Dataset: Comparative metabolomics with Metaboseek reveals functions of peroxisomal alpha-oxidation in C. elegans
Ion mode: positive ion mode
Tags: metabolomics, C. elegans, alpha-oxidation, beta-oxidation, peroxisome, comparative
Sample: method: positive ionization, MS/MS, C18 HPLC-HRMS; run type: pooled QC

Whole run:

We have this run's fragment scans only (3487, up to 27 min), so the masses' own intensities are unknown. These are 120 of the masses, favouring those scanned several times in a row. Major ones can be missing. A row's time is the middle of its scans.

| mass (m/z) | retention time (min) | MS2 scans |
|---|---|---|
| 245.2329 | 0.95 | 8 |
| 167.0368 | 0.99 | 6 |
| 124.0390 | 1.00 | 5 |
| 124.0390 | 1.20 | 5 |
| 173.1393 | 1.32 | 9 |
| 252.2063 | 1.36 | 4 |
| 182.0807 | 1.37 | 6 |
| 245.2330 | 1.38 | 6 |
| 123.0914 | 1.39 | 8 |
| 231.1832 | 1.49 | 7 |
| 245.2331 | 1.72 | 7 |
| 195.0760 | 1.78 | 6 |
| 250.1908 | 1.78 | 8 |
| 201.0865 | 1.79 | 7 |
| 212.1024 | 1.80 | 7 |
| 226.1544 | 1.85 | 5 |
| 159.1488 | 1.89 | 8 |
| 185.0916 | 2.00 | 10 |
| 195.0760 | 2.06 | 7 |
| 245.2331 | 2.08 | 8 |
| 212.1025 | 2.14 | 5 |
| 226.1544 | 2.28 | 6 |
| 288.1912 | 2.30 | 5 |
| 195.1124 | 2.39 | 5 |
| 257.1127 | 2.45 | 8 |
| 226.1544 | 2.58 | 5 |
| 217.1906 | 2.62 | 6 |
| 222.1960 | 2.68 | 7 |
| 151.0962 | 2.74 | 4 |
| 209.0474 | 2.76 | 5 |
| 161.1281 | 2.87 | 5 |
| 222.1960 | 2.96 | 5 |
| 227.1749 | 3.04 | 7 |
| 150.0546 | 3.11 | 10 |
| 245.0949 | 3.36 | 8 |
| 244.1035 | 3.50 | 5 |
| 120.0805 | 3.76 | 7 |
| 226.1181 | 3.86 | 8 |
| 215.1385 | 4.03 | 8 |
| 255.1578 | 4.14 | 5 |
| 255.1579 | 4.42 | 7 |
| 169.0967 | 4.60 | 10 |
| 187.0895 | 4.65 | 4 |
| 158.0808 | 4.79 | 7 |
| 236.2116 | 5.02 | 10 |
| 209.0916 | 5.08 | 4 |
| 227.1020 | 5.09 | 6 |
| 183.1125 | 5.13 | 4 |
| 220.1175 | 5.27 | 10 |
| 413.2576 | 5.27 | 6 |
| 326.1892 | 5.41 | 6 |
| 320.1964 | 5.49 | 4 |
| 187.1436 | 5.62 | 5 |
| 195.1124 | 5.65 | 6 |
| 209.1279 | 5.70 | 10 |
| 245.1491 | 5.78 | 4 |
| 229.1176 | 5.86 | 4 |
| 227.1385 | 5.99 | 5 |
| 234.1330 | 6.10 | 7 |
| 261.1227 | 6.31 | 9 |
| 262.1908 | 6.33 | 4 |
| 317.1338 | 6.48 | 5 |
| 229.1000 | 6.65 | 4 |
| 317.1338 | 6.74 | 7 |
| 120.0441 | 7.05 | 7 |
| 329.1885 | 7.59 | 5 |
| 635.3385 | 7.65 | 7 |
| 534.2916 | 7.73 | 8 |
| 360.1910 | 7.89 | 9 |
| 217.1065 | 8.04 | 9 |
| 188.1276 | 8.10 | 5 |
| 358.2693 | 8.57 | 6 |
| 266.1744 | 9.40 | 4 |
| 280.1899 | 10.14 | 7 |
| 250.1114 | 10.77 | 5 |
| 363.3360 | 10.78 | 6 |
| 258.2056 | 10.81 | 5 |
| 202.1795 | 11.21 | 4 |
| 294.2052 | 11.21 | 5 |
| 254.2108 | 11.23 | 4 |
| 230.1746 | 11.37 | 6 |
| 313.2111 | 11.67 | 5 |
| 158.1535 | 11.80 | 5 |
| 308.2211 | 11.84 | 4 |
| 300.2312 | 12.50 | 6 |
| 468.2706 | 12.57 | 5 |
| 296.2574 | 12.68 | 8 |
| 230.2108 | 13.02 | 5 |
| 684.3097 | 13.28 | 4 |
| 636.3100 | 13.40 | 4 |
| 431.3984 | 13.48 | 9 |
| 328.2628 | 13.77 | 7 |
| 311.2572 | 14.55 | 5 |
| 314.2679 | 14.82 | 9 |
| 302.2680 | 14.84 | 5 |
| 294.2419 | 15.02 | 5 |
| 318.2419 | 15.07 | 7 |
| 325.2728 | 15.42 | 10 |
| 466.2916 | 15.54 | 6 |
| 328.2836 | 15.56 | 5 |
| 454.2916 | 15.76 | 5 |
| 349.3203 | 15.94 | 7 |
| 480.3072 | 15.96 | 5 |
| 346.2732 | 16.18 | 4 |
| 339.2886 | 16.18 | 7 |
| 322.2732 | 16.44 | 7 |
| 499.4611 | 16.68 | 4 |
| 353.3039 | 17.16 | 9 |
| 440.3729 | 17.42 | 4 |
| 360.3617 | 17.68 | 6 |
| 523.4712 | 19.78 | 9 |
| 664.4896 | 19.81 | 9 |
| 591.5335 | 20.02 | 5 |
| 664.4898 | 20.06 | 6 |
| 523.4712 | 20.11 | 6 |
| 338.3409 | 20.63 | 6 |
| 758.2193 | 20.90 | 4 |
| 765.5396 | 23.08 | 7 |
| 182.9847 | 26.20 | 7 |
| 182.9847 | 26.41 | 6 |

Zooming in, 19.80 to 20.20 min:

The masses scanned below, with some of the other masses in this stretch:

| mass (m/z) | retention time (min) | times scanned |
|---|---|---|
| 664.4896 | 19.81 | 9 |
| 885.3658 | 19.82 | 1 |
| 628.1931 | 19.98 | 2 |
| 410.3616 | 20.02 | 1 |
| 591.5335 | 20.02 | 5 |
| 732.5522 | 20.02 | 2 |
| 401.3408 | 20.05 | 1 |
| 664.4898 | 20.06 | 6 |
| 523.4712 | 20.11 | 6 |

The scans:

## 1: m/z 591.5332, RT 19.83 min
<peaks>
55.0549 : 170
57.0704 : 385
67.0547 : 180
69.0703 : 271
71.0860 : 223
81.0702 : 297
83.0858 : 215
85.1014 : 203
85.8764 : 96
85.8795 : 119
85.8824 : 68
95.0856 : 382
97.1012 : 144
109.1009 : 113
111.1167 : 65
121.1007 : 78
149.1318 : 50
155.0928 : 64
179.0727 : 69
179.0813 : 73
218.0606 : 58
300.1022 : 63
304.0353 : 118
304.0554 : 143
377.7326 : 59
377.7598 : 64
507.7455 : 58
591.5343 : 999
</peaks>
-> Likely formula C38H72O5 ([M+H-H2O]+, ion C38H71O4+). (p = 0.91) Class: Glycerolipids.

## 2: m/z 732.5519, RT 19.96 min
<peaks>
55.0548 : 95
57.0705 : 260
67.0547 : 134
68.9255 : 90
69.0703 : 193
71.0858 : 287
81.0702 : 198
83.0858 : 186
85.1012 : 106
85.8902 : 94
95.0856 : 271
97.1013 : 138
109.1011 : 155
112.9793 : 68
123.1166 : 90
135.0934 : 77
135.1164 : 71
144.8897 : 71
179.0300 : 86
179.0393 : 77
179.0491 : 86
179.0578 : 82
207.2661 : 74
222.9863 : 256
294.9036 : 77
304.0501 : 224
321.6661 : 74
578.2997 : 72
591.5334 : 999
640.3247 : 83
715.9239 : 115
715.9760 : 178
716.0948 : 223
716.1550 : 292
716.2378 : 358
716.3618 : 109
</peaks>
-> Lipid: PE 35:1 (C40H78NO8P, [M+H]+).

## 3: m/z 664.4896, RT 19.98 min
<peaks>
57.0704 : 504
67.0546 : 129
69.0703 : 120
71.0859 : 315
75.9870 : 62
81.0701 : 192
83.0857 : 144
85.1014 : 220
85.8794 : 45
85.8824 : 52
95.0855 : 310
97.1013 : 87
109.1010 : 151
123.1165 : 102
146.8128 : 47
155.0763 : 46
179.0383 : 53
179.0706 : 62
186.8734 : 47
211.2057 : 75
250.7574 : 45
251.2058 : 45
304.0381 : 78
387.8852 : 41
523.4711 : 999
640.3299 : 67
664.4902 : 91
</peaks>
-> Level 3: PE 30:0 | C35H70NO8P | [M+H]+.

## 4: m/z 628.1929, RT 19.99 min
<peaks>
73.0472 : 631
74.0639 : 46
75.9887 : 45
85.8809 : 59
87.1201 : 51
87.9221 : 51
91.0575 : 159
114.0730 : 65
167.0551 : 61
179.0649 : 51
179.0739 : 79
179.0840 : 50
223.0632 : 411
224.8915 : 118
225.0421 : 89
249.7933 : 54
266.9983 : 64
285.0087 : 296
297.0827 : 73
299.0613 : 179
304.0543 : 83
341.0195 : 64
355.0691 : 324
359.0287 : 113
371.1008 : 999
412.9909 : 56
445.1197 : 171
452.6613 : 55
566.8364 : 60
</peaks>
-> Likely siloxane background ion. A better scan would help confirm this. (p = 0.93)

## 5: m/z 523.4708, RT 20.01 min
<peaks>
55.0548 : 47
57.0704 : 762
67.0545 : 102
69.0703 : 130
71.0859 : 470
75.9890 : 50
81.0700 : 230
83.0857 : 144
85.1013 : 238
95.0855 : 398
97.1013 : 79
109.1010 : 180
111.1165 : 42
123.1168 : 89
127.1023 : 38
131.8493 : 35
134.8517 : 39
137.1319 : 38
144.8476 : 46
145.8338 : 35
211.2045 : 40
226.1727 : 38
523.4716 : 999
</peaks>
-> Likely formula C33H64O5 ([M+H-H2O]+, ion C33H63O4+). (p = 0.94) Class: Glycerolipids.

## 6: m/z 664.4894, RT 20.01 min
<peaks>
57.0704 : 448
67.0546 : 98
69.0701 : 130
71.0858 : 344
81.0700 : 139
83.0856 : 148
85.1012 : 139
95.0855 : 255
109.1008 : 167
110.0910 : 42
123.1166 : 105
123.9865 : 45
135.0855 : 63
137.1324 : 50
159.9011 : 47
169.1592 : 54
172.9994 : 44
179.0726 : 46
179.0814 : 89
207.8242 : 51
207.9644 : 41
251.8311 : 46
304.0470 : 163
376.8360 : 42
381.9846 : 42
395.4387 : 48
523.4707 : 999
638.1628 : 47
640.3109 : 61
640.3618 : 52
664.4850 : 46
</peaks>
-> phosphatidylethanolamine; PE 30:0; C35H70NO8P; [M+H]+.

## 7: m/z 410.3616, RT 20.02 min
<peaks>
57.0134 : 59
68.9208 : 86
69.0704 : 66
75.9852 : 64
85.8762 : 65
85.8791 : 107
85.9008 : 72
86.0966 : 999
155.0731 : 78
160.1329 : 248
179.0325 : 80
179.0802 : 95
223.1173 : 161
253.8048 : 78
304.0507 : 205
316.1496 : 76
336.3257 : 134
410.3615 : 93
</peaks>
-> Tentatively the lipid FA 19:1 amide of leucine (C25H47NO3, [M+H]+). (p = 0.51)

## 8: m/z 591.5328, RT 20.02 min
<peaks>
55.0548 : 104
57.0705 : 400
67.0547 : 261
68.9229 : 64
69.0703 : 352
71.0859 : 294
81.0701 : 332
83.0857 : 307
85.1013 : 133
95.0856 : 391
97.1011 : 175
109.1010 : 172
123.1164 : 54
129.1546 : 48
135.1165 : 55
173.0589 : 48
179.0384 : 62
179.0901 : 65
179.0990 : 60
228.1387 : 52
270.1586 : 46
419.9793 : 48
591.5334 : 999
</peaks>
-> Likely formula C38H72O5 ([M+H-H2O]+, ion C38H71O4+). (p = 0.93) Class: Glycerolipids.

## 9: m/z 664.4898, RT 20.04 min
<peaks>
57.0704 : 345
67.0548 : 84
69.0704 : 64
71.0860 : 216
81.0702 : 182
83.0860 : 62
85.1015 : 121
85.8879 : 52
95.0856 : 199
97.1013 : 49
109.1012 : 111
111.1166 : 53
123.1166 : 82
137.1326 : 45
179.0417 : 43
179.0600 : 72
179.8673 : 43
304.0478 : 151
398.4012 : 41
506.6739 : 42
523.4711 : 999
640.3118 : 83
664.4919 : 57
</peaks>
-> Level 3: PE 30:0 | C35H70NO8P | [M+H]+.

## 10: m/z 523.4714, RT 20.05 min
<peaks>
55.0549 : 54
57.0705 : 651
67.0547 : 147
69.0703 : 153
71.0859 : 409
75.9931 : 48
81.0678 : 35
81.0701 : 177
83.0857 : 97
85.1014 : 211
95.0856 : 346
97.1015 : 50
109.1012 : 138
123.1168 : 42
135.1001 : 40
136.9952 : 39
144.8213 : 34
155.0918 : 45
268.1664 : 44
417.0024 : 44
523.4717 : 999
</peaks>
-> Likely formula C33H64O5 ([M+H-H2O]+, ion C33H63O4+). (p = 0.92) Class: Glycerolipids.

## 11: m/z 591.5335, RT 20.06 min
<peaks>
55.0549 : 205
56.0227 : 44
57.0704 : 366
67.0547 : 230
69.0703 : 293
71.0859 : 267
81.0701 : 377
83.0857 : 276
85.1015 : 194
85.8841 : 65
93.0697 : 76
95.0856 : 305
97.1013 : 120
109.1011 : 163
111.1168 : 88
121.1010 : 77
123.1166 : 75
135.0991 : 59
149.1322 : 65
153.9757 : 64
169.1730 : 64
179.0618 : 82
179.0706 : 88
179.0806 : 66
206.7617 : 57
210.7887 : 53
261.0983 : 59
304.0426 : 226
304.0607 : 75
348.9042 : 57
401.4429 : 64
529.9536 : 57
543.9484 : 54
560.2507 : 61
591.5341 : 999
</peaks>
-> Likely formula C38H72O5 ([M+H-H2O]+, ion C38H71O4+). (p = 0.91) Class: Glycerolipids.

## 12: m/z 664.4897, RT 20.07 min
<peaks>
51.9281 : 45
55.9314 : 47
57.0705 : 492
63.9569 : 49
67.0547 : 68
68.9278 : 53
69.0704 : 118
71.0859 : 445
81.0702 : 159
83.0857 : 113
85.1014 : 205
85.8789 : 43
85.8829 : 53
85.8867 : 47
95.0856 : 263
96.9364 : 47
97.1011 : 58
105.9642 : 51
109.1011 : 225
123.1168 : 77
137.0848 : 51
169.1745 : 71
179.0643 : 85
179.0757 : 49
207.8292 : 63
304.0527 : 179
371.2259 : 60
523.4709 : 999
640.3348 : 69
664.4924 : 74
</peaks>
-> Level 3: PE 30:0 | C35H70NO8P | [M+H]+.

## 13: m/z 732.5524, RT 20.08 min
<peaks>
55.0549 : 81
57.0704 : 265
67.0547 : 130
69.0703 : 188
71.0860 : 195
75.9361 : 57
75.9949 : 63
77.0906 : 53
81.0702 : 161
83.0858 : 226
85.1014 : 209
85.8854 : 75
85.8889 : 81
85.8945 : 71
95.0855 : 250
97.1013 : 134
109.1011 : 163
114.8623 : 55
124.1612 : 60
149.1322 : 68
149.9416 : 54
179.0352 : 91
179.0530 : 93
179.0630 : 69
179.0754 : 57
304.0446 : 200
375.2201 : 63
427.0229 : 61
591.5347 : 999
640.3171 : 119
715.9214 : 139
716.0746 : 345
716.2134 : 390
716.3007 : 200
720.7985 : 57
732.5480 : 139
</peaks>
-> phosphatidylethanolamine; PE 35:1; C40H78NO8P; [M+H]+.

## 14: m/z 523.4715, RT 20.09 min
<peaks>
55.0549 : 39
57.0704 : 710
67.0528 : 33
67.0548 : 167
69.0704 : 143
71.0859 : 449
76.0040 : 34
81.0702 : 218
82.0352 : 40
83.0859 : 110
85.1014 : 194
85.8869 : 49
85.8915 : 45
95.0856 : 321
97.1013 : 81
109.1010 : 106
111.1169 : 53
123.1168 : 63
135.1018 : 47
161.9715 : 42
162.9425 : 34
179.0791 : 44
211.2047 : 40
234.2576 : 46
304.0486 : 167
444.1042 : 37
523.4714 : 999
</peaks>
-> Likely formula C33H64O5 ([M+H-H2O]+, ion C33H63O4+). (p = 0.92) Class: Glycerolipids.

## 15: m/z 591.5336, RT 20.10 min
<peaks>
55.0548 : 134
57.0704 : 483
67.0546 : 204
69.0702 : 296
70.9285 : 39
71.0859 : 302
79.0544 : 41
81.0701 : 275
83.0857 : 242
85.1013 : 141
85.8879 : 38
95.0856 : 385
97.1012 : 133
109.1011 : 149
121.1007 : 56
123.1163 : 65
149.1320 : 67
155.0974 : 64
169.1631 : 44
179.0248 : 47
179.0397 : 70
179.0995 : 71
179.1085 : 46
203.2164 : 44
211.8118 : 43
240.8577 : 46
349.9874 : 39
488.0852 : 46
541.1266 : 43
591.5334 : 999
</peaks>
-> Likely formula C38H72O5 ([M+H-H2O]+, ion C38H71O4+). (p = 0.93) Class: Glycerolipids.

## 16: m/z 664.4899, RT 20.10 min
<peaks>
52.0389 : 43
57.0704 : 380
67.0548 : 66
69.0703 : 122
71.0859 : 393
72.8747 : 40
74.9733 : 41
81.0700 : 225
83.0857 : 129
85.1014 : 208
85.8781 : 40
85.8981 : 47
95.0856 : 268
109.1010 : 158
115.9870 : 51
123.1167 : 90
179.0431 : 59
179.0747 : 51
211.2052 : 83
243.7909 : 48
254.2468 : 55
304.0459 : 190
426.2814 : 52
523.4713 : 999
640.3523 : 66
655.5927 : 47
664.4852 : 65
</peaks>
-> Level 3: PE 30:0 | C35H70NO8P | [M+H]+.

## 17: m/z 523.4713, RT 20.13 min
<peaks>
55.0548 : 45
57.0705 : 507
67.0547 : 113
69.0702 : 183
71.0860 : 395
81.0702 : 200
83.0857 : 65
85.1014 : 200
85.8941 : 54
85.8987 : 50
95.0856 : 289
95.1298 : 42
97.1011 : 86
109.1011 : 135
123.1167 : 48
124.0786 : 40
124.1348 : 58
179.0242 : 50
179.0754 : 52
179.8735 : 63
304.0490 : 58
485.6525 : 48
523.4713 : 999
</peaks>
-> Likely formula C33H64O5 ([M+H-H2O]+, ion C33H63O4+). (p = 0.92) Class: Glycerolipids.

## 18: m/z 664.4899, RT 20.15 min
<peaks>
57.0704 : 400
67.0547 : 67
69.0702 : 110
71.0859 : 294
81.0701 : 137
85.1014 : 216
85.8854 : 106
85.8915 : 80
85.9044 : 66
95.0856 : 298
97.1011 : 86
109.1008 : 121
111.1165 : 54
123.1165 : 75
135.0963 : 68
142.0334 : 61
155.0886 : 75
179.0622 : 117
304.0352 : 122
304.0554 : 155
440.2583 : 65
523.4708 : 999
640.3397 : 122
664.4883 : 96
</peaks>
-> PE 30:0, C35H70NO8P, [M+H]+; phosphatidylethanolamine by its class-specific fragments.

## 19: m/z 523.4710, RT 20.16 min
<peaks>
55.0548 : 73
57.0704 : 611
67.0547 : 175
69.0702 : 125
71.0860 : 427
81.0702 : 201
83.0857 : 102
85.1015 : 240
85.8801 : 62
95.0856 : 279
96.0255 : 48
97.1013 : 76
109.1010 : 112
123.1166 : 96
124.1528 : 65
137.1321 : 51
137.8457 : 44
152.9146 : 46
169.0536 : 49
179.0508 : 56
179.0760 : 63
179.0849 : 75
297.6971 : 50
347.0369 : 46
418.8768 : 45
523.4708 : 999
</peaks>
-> Likely formula C33H64O5 ([M+H-H2O]+, ion C33H63O4+). (p = 0.92) Class: Glycerolipids.

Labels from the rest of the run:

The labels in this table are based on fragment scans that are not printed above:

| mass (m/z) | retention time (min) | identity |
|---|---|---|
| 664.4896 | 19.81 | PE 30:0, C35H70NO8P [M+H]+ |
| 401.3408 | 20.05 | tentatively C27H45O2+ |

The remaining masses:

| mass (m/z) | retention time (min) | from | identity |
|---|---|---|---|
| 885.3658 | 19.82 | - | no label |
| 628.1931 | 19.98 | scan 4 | probably a siloxane background ion |
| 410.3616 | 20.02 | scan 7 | tentatively FA 19:1 amide of leucine, C25H47NO3 [M+H]+ |
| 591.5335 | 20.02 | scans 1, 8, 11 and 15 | probably C38H72O5 [M+H-H2O]+ |
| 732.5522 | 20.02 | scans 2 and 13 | PE 35:1, C40H78NO8P [M+H]+ |
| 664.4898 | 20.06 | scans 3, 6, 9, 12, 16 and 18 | PE 30:0, C35H70NO8P [M+H]+ |
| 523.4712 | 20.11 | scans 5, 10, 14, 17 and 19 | probably C33H64O5 [M+H-H2O]+ |